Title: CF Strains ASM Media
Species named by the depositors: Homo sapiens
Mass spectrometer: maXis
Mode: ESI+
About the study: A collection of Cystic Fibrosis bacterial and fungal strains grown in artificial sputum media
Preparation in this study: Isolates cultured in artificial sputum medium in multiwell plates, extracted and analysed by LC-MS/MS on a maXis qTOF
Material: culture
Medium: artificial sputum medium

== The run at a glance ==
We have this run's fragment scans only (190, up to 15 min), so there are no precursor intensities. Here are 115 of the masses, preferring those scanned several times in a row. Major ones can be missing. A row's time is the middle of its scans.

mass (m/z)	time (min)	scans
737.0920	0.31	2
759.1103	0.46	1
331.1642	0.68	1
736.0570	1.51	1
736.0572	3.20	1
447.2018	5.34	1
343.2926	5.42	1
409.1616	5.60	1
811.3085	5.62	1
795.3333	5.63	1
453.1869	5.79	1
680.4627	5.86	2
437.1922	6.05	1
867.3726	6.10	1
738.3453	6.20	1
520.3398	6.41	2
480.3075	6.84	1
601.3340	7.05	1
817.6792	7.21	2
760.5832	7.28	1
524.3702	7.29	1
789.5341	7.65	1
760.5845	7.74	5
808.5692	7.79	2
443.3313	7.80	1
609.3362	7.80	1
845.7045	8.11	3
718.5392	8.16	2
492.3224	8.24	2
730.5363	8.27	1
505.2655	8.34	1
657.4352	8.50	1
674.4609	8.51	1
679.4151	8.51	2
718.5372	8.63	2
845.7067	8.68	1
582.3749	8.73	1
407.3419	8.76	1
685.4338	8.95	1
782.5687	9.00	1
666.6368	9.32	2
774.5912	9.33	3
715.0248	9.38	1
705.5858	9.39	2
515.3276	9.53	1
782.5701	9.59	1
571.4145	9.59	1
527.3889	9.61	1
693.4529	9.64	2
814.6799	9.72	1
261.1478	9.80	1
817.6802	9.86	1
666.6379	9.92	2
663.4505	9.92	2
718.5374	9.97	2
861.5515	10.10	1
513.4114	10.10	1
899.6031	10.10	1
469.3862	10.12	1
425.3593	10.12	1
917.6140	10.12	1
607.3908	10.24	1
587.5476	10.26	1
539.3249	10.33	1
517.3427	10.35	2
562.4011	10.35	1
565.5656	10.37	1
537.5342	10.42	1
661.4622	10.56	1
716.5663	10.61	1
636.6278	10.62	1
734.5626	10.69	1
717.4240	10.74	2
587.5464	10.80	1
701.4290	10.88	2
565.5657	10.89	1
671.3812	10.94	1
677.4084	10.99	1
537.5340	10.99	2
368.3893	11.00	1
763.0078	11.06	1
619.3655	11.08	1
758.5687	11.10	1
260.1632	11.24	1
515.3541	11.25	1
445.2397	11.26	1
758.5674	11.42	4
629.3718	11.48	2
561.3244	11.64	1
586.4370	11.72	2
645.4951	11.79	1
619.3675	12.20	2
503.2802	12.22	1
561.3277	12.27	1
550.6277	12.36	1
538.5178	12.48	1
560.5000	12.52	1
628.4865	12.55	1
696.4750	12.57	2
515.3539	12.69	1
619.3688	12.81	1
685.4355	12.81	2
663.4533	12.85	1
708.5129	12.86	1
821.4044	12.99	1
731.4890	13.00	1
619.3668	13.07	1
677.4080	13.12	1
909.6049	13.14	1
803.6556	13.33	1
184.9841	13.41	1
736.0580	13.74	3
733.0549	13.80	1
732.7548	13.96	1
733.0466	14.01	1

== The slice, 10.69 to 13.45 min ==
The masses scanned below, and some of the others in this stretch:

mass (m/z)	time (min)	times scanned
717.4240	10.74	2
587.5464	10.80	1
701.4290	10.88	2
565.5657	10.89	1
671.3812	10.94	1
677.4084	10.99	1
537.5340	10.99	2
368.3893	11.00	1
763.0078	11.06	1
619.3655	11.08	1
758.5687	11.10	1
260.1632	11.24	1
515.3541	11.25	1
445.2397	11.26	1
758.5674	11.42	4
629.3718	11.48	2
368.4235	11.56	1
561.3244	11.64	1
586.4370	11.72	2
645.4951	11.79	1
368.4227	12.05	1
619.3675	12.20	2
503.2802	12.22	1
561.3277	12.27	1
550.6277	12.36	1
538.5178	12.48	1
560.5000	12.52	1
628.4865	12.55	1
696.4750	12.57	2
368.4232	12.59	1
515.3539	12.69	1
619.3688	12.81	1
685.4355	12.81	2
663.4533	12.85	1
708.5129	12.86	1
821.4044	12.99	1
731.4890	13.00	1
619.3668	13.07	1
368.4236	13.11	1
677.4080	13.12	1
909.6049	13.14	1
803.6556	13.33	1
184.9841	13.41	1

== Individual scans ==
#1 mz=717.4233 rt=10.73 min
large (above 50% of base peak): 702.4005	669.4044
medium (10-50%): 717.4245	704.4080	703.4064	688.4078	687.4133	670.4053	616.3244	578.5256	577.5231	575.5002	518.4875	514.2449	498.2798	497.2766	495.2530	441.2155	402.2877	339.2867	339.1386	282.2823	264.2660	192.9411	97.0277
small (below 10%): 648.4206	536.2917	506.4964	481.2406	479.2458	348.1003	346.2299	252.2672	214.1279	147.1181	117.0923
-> Losses from the precursor: CH2O to 687.4133. Fragments with one fitting formula: 147.1181 C11H15+, 117.0923 C6H13O2+.

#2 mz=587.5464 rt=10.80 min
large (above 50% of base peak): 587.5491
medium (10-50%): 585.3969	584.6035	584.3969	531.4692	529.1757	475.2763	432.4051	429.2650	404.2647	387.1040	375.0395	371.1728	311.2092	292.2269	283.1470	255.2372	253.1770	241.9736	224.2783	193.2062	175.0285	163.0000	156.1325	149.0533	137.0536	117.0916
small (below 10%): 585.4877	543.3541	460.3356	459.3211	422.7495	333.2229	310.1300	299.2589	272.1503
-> Tentative composition C36H72N2NaO2+. This ion alone may not settle the call. Much of the strong signal is not assigned to this ion.

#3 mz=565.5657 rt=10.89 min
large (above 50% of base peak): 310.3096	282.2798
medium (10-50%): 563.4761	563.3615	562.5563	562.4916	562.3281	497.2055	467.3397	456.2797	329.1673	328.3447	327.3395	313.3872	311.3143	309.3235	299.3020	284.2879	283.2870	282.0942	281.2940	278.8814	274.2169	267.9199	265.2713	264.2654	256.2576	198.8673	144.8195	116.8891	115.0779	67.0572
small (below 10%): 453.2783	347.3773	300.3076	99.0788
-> Tentative composition C36H73N2O2+.

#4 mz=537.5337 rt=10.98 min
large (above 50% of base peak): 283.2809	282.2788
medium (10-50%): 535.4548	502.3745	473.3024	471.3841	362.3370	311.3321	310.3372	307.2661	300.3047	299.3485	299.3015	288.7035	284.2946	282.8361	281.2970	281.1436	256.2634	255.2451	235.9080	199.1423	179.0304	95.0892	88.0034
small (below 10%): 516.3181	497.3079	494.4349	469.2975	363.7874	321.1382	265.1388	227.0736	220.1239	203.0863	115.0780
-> Tentative composition C34H69N2O2+. A better scan would help confirm this.

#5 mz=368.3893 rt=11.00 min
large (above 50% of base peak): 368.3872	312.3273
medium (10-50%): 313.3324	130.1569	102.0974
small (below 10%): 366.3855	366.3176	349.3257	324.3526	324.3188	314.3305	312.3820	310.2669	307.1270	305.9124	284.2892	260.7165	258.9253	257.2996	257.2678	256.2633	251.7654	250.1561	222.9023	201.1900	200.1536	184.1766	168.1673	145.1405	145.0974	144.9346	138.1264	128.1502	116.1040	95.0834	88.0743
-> Tentative composition C24H50NO+.

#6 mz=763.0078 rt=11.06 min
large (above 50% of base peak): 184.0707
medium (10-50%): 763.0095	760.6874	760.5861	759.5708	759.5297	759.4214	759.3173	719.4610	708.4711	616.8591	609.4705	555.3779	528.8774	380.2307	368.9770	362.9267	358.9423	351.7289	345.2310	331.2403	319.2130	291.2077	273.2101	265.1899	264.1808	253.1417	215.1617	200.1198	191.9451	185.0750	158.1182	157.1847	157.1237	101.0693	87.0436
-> Fragments with one fitting formula: 157.1237 C9H17O2+, 87.0436 C4H7O2+.

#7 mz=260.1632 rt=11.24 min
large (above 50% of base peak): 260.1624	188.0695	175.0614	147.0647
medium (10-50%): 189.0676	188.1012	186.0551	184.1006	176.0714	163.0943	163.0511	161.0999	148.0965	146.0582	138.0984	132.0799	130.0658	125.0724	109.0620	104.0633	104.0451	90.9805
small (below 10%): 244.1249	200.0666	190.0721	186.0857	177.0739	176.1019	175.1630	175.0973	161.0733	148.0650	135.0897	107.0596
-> Tentatively 2-heptyl-3-hydroxy-4(1H)-Quinolone, CCCCCCCc1nc2ccccc2c(O)c1O (C16H21NO2, [M+H]+). Much of the strong signal is not assigned to this ion.

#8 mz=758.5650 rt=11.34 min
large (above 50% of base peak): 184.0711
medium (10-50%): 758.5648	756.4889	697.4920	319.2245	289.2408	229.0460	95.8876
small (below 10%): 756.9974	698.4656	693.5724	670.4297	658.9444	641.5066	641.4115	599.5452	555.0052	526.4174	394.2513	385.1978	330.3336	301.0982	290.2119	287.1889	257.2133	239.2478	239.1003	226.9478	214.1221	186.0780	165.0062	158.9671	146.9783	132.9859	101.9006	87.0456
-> Ion formula C42H81NO8P+; adduct and structure open. A better scan would help confirm this.

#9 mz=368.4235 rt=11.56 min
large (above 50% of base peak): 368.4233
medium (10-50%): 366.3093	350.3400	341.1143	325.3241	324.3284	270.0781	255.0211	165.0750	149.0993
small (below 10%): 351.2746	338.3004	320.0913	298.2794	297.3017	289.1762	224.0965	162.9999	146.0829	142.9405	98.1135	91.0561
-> Tentative composition C25H54N+. A better scan would help confirm this.

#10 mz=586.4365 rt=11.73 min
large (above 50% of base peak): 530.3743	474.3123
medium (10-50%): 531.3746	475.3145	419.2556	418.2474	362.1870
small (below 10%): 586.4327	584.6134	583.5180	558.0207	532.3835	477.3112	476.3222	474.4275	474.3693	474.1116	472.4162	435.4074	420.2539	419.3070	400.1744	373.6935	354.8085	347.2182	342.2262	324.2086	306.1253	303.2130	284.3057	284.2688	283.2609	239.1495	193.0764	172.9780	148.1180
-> C36H61NO3P+; most likely C36H60NO3P as [M+H]+. No structure assigned. Likely class: Benzene and substituted derivatives.
Candidates for C36H60NO3P [M+H]+, with the chance of each: CCCCN(CCCC)P(=O)(Oc1ccc(C(C)(C)C)cc1C(C)(C)C)Oc1ccc(C(C)(C)C)cc1C(C)(C)C (in silico) (0.11) | CC(C)(C)c1cc(C(C)(C)C)c(OP(N)(=O)Oc2c(C(C)(C)C)cc(C(C)(C)C)cc2C(C)(C)C)c(C(C)(C)C)c1 (in silico) (0.03) | not listed (0.86)
Annotated peaks: 586.4327 C36H61NO3P+ precursor | 530.3743 C32H53NO3P+ | 474.3123 C28H45NO3P+ | 418.2474 C24H37NO3P+ | 362.1870 C20H29NO3P+ | 303.2130 C23H27+

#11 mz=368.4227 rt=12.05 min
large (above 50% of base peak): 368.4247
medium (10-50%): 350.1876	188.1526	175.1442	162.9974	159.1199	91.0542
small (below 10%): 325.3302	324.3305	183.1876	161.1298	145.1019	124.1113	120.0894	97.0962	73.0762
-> Tentative composition C25H54N+. A better scan would help confirm this.

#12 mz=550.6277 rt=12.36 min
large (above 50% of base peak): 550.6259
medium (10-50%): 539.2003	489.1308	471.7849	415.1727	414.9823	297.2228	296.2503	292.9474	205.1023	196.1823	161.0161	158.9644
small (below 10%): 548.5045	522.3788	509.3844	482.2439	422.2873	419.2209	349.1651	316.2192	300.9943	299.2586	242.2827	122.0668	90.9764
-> Tentative composition C38H80N+.

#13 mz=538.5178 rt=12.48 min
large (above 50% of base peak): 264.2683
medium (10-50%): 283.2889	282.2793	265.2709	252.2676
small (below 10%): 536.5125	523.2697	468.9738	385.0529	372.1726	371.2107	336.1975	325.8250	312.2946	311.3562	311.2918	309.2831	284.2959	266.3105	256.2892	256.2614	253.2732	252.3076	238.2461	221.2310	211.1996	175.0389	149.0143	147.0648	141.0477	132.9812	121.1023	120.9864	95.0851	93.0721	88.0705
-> The fragments point to ceramide: Cer 18:1;O2/16:0, C34H67NO3, [M+H]+.
Annotated peaks: 284.2959 C18H38NO+ | 282.2793 C18H36NO+ | 264.2683 C18H34N+ | 256.2614 C16H34NO+ | 252.2676 C17H34N+ | 121.1023 C9H13+ | 95.0851 C7H11+

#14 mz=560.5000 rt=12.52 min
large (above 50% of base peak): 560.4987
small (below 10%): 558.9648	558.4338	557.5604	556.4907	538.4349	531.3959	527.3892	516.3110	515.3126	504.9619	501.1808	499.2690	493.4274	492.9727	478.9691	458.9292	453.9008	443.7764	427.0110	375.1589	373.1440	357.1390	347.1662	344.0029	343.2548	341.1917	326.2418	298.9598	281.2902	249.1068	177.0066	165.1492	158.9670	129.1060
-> Comes out with scan 13, and together they fit one molecule, C34H67NO3, as [M+H]+ there and [M+Na]+ here. So this ion is probably C34H67NNaO3+.

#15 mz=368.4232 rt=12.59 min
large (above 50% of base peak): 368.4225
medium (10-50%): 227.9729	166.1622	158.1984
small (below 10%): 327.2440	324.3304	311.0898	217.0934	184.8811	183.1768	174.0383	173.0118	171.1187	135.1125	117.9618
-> Tentative composition C25H54N+. A better scan would help confirm this.

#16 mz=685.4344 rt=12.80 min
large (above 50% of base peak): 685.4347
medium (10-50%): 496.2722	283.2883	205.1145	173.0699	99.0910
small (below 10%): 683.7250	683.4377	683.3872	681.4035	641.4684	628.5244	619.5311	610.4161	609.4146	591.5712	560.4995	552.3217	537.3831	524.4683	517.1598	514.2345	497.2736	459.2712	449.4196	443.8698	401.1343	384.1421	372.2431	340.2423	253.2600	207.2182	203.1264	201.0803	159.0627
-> Ion formula C42H63NaO4P+; adduct and structure open. This ion alone may not settle the call.

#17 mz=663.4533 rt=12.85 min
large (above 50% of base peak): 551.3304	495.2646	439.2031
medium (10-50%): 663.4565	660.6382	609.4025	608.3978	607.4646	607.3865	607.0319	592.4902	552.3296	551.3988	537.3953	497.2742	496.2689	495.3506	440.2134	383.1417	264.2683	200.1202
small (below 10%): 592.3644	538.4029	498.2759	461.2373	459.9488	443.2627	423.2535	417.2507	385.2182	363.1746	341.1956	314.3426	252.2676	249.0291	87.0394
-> Formula C42H63O4P, ion [M+H]+. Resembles Tris(2,4-di-tert-butylphenyl)phosphate (CC(C)(C)c1ccc(OP(=O)(Oc2ccc(C(C)(C)C)cc2C(C)(C)C)Oc2ccc(C(C)(C)C)cc2C(C)(C)C)c(C(C)(C)C)c1) but not peak for peak; possibly an isomer. Compound class: Organic acids and derivatives > Organic phosphoric acids and derivatives.
Annotated peaks: 663.4565 C42H64O4P+ precursor | 607.3865 C38H56O4P+ | 551.3304 C34H48O4P+ | 495.2646 C30H40O4P+ | 439.2031 C26H32O4P+ | 383.1417 C22H24O4P+

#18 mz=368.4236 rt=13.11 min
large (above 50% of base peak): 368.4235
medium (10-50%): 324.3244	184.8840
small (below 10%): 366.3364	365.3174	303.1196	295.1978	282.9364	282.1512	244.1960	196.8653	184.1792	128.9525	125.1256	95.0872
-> Tentative composition C25H54N+. A better scan would help confirm this.

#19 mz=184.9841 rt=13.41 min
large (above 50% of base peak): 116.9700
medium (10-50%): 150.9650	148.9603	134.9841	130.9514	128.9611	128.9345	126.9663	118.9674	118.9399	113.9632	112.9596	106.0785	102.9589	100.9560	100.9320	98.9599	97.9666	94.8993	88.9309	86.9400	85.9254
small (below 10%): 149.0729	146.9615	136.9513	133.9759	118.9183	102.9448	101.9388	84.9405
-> Reads as inorganic or metal-containing ion. A better scan would help confirm this.

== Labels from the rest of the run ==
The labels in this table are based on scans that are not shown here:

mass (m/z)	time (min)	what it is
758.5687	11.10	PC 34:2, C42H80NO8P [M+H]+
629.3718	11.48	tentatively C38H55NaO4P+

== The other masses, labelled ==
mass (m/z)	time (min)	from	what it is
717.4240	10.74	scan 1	unknown
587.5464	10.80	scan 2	tentatively C36H72N2NaO2+ (the spectrum may be mixed)
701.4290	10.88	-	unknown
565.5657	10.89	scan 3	tentatively C36H73N2O2+
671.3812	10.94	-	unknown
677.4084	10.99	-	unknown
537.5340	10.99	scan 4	tentatively C34H69N2O2+
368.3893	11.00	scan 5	tentatively C24H50NO+
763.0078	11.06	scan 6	unknown
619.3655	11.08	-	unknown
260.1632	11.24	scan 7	tentatively 2-heptyl-3-hydroxy-4(1H)-Quinolone, C16H21NO2 [M+H]+ (the spectrum may be mixed)
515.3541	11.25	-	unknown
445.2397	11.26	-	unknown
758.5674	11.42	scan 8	probably C42H81NO8P+
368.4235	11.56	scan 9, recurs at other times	tentatively C25H54N+ (perhaps background, or a peak's tail)
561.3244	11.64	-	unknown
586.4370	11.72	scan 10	probably C36H60NO3P [M+H]+
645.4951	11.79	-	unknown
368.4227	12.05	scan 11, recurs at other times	tentatively C25H54N+ (perhaps background, or a peak's tail)
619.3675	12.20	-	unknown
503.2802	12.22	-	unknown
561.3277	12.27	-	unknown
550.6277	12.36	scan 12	tentatively C38H80N+
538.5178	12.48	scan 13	Cer 18:1;O2/16:0, C34H67NO3 [M+H]+
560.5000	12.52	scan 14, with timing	probably [M+Na]+ of the molecule that gives 538.5178 (Cer 18:1;O2/16:0)
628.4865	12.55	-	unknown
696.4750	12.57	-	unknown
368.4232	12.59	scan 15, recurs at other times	tentatively C25H54N+ (perhaps background, or a peak's tail)
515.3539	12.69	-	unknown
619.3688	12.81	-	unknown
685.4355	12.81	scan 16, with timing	probably [M+Na]+ of the molecule that gives 663.4533 (tentatively Tris(2,4-di-tert-butylphenyl)phosphate or an isomer), usually a lab contaminant
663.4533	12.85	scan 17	tentatively Tris(2,4-di-tert-butylphenyl)phosphate or an isomer, C42H63O4P [M+H]+, usually a lab contaminant
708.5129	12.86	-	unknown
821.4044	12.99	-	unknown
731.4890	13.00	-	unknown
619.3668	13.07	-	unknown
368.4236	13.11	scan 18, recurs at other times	tentatively C25H54N+ (perhaps background, or a peak's tail)
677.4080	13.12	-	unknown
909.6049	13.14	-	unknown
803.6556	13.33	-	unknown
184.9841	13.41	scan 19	probably an inorganic or metal-containing ion

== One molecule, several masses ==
- At 12.48 min, 2 masses probably come from one molecule, Cer 18:1;O2/16:0 (C34H67NO3): 538.5178 [M+H]+ and 560.5000 [M+Na]+.
- At 12.85 min, 2 masses probably come from one molecule, tentatively Tris(2,4-di-tert-butylphenyl)phosphate or an isomer (C42H63O4P), usually a lab contaminant: 663.4533 [M+H]+ and 685.4355 [M+Na]+.